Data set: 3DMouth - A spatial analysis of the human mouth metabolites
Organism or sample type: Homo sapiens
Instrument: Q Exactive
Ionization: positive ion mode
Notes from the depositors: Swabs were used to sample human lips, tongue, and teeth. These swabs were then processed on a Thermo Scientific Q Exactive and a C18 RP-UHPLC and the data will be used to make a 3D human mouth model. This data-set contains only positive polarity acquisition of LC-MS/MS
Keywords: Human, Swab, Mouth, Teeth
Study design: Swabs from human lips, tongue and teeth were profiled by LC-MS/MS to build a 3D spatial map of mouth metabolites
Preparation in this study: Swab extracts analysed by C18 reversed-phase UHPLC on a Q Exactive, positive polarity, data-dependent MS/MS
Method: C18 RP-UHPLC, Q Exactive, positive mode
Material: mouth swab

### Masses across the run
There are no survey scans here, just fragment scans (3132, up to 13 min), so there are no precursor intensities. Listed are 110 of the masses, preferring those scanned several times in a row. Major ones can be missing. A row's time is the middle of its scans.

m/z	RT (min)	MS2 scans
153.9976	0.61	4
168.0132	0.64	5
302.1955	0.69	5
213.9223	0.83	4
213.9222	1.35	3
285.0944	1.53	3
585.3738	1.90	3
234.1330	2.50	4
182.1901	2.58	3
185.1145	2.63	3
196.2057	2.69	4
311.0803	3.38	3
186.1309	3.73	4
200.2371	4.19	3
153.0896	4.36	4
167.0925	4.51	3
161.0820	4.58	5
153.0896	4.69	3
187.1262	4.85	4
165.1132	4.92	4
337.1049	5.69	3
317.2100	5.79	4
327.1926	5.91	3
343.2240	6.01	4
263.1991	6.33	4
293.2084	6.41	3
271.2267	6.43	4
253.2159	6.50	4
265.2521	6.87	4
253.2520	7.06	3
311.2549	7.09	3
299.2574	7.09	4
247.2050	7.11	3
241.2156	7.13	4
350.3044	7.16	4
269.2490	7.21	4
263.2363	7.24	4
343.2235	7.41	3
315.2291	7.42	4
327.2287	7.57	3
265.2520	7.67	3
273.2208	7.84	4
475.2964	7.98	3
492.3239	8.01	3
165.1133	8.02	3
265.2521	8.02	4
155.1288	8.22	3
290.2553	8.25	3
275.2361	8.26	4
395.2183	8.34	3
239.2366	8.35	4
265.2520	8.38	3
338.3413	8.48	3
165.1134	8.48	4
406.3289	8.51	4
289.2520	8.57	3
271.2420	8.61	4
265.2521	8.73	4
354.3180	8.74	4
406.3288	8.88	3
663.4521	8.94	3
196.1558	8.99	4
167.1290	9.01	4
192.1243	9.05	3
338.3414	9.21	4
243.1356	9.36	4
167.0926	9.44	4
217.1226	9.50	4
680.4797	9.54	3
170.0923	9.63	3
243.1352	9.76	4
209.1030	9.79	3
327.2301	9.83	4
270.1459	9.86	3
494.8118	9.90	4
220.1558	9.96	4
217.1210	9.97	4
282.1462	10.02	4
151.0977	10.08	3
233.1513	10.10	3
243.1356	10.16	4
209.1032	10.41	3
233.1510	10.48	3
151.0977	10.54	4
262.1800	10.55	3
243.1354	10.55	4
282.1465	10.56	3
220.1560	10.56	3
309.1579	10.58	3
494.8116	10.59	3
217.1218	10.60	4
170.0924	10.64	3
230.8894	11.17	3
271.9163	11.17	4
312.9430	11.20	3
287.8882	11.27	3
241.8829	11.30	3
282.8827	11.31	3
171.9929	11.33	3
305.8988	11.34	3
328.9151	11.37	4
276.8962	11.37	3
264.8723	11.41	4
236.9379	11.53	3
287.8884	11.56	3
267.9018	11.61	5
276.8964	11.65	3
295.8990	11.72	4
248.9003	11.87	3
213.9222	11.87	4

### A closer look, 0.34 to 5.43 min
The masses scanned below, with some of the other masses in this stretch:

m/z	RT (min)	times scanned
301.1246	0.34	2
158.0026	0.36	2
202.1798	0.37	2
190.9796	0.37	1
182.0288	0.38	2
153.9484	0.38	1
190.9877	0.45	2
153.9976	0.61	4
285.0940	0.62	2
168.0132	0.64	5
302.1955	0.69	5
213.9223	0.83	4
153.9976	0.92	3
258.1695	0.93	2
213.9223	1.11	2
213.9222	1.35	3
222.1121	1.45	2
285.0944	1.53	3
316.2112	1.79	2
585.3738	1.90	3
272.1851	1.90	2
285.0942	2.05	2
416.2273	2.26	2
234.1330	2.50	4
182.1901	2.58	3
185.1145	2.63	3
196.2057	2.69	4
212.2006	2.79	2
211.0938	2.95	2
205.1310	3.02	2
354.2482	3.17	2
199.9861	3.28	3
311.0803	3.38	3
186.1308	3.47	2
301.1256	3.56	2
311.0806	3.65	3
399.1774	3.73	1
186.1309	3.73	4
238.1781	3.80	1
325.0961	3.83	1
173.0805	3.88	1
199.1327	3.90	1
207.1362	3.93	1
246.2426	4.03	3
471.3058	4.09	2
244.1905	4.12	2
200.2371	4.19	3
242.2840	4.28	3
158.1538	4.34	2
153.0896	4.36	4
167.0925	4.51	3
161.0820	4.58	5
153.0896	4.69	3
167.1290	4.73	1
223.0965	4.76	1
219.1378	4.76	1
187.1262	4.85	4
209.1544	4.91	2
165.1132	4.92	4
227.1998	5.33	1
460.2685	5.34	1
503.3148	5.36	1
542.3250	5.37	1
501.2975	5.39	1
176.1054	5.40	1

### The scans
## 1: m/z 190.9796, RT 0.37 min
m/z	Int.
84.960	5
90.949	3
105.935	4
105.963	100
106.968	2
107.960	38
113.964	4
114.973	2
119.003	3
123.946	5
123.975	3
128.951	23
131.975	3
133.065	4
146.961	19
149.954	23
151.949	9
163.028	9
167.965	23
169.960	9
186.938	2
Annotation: Likely inorganic or metal-containing ion. (p = 0.80)

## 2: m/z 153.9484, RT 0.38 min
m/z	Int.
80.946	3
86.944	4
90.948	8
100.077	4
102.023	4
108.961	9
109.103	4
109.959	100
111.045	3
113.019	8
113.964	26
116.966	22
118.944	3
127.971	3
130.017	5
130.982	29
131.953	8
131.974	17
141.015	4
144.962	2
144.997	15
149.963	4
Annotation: Likely inorganic or metal-containing ion. (p = 0.80)

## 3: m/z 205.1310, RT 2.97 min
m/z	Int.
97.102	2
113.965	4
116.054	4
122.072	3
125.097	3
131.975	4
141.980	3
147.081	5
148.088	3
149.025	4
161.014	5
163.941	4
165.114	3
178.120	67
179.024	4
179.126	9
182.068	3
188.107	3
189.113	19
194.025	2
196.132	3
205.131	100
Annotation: The ion is C10H18N2NaO+. A better scan would help confirm this.

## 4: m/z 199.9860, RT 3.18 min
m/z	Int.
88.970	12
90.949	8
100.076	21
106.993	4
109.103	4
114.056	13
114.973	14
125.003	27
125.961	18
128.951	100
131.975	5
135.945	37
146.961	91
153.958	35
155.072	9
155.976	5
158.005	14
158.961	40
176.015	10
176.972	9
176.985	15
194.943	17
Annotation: Likely inorganic or metal-containing ion. (p = 0.80)

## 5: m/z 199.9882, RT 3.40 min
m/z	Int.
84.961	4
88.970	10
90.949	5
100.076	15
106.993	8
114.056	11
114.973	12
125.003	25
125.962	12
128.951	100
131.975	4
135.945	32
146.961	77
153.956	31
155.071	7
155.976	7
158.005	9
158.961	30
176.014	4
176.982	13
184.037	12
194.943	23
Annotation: Likely inorganic or metal-containing ion. (p = 0.80)

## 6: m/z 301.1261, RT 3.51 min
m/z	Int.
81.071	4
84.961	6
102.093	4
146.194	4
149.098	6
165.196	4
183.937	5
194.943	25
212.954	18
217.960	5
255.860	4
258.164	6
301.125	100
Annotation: Fragments with one fitting formula: 81.071 C6H9+.

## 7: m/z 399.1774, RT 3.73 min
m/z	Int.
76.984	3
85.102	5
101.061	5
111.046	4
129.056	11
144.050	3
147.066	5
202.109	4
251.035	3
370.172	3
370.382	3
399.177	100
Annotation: [M+Na]+ of C21H28O6, probably Bisphenol A bis(2,3-dihydroxypropyl) ether, CC(C)(c1ccc(OCC(O)CO)cc1)c1ccc(OCC(O)CO)cc1. (p = 0.78). Class: Benzene and substituted derivatives. This ion alone may not settle the call.
Peak assignments:
  85.102 = C6H13+
  101.061 = C5H9O2+
  129.056 = C6H9O3+
  147.066 = C6H11O4+
  399.177 = C21H28NaO6+ precursor

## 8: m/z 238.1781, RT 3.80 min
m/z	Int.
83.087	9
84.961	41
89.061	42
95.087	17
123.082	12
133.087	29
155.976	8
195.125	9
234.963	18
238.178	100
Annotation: Fragments with one fitting formula: 133.087 C6H13O3+, 89.061 C4H9O2+. Possible markers: 133.087 (polyethylene glycol unit), 89.061 (polyethylene glycol unit).

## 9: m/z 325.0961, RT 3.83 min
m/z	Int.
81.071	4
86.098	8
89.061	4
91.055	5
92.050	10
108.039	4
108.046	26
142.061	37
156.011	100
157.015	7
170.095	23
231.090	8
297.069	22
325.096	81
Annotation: Candidate ion formulas, none certain: C13H17N4O4S+ 0.58. The first would be C13H16N4O4S as [M+H]+. If C13H17N4O4S+: peaks explained: 156.011 C6H6NO2S+, 142.061 C5H8N3O2+, 108.046 C6H6NO+, 92.050 C6H6N+, 91.055 C7H7+, 86.098 C5H12N+, 81.071 C6H9+.

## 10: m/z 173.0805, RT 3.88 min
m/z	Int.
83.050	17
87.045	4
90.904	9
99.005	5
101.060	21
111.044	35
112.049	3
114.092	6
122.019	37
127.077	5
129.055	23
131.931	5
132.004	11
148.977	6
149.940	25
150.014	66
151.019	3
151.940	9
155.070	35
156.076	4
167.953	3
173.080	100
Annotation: The ion is C8H13O4+. May be an in-source fragment.

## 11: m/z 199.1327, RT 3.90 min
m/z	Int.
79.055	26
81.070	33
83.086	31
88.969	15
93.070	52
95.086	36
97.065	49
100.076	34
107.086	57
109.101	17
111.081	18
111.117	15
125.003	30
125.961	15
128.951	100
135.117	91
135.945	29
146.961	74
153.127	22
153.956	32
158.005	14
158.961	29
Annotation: The ion is C11H19O3+. (p = 0.99).
Peak assignments:
  79.055 = C6H7+
  81.070 = C6H9+
  83.086 = C6H11+
  93.070 = C7H9+
  95.086 = C7H11+
  97.065 = C6H9O+
  107.086 = C8H11+
  109.101 = C8H13+
  111.081 = C7H11O+
  111.117 = C8H15+
  135.117 = C10H15+
  153.127 = C10H17O+

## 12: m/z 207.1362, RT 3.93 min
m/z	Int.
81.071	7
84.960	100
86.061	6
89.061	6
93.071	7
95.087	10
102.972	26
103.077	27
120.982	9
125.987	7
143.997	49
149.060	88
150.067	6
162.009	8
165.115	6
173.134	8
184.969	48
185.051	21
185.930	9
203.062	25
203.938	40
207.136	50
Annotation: Fragments with one fitting formula: 95.087 C7H11+, 89.061 C4H9O2+, 86.061 C4H8NO+, 81.071 C6H9+.

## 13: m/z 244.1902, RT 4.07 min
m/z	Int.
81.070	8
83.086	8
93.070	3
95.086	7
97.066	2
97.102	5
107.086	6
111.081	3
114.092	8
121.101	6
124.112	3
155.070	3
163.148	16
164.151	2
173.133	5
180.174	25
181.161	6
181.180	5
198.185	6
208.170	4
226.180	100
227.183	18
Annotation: The ion is C13H26NO3+. This ion alone may not settle the call.

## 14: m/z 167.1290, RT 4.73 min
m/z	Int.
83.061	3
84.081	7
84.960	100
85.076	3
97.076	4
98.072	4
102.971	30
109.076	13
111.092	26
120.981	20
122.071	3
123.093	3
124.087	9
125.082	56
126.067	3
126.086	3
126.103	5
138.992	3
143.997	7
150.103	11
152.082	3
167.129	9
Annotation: Ion formula probably C8H15N4+. Much of the strong signal is not assigned to this ion.

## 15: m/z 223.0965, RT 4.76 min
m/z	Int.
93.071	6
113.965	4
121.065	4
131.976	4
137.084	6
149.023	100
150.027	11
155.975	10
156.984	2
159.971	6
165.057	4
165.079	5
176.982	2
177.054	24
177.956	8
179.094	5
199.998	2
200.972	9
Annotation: Tentatively Diethyl phthalate, CCOC(=O)c1ccccc1C(=O)OCC (C12H14O4, [M+H]+). A better scan would help confirm this. (p = 0.54).
Chance of each structure for C12H14O4 [M+H]+:
  0.54 Diethyl phthalate, CCOC(=O)c1ccccc1C(=O)OCC
  0.04 Monobutyl phthalate, CCCCOC(=O)c1ccccc1C(=O)O
  0.42 none of these
Peak assignments:
  93.071 = C7H9+
  149.023 = C8H5O3+

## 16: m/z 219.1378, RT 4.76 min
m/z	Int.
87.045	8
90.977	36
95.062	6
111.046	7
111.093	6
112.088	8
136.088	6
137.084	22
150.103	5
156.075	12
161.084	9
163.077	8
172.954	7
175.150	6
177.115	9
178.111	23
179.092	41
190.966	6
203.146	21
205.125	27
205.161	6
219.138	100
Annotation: Precursor loses CO2 to 175.150, C4H8 to 163.077. Fragments with one fitting formula: 87.045 C4H7O2+.

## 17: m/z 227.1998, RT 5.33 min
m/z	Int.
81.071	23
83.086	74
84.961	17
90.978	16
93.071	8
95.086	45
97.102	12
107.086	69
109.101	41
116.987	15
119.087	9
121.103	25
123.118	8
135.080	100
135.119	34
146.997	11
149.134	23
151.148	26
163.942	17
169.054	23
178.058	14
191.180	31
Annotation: Ion C14H27O2+, likely [M+H]+ of C14H26O2; structure open. (p = 0.94).
Peak assignments:
  81.071 = C6H9+
  83.086 = C6H11+
  93.071 = C7H9+
  95.086 = C7H11+
  97.102 = C7H13+
  107.086 = C8H11+
  109.101 = C8H13+
  119.087 = C9H11+
  121.103 = C9H13+
  123.118 = C9H15+
  151.148 = C11H19+
  191.180 = C14H23+

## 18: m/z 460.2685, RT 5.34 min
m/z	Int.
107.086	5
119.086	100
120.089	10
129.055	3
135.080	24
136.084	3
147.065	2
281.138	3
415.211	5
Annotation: Ion formula probably C26H38NO6+. A better scan would help confirm this. (p = 0.81).
Peak assignments:
  107.086 = C8H11+
  119.086 = C9H11+
  135.080 = C9H11O+

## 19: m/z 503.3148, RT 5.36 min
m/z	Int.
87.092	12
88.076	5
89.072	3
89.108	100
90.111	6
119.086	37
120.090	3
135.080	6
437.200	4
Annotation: Fragments with one fitting formula: 119.086 C9H11+, 89.108 C4H13N2+, 88.076 C4H10NO+, 87.092 C4H11N2+. Candidate ion formulas, none certain: C25H47N2O6S+ 0.21.

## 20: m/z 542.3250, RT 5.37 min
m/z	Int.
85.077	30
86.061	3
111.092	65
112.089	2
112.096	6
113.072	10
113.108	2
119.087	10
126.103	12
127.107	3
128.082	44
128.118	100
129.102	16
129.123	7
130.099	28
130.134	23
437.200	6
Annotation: Fragments with one fitting formula: 130.134 C6H16N3+, 128.118 C6H14N3+, 128.082 C5H10N3O+, 126.103 C6H12N3+, 113.072 C5H9N2O+, 111.092 C6H11N2+, 85.077 C4H9N2+.

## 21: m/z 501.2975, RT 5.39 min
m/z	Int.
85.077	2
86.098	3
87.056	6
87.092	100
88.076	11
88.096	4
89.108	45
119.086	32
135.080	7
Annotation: Fragments with one fitting formula: 119.086 C9H11+, 89.108 C4H13N2+, 88.076 C4H10NO+, 87.092 C4H11N2+, 87.056 C3H7N2O+. Candidate ion formulas, none certain: C27H42N4O3P+ 0.10.

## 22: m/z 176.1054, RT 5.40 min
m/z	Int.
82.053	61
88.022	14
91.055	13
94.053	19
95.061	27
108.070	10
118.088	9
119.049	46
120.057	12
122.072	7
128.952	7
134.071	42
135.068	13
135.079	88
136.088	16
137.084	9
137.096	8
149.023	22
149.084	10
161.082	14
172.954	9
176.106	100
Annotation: Fragments with one fitting formula: 134.071 C7H8N3+, 118.088 C5H12NO2+.

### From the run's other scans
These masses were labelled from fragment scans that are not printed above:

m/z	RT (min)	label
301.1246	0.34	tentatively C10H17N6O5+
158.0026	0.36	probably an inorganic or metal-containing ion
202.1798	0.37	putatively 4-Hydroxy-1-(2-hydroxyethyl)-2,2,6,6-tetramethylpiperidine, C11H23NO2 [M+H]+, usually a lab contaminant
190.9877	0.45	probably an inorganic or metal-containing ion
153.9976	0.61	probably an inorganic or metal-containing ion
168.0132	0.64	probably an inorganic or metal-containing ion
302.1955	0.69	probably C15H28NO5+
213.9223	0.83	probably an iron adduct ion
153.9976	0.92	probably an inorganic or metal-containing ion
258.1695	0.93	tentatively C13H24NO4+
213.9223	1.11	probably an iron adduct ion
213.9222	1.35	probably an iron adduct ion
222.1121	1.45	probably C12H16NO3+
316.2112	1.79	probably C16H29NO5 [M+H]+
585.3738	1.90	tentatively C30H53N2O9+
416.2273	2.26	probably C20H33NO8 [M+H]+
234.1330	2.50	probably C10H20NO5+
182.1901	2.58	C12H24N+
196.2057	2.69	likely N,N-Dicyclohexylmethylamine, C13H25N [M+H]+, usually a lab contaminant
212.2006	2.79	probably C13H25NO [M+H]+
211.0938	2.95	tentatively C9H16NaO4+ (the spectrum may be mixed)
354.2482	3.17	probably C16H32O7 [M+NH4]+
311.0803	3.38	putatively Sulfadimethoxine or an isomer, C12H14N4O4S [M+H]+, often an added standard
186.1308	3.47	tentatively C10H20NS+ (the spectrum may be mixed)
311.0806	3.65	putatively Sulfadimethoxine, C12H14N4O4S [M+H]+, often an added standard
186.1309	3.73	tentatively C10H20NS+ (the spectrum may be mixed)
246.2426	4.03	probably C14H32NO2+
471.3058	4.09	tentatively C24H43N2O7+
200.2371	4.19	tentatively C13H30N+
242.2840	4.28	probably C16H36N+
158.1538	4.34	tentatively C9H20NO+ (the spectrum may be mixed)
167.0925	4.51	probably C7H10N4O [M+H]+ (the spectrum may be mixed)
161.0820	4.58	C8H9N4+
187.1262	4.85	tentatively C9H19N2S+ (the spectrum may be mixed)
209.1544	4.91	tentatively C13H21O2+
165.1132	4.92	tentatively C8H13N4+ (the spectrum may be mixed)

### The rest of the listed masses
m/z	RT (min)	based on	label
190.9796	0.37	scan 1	probably an inorganic or metal-containing ion
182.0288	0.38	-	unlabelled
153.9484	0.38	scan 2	probably an inorganic or metal-containing ion
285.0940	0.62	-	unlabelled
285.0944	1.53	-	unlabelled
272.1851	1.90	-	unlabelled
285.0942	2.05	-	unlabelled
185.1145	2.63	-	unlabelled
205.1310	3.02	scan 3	probably C10H18N2NaO+
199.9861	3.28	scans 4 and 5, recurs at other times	probably an inorganic or metal-containing ion (perhaps background, or a peak's tail)
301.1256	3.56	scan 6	unlabelled
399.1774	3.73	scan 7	likely Bisphenol A bis(2,3-dihydroxypropyl) ether, C21H28O6 [M+Na]+, usually a lab contaminant
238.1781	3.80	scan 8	unlabelled
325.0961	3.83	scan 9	unlabelled
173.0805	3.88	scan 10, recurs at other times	probably C8H13O4+ (perhaps background, or a peak's tail)
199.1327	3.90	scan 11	C11H19O3+
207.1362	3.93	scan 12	unlabelled
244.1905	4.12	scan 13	probably C13H26NO3+
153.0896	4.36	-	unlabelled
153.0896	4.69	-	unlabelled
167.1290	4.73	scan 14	tentatively C8H15N4+ (the spectrum may be mixed)
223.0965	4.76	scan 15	tentatively Diethyl phthalate, C12H14O4 [M+H]+, usually a lab contaminant
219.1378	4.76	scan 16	unlabelled
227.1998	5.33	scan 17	probably C14H26O2 [M+H]+
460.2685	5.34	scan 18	tentatively C26H38NO6+
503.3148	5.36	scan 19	unlabelled
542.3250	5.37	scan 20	unlabelled
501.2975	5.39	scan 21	unlabelled
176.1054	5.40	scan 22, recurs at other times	unlabelled (perhaps background, or a peak's tail)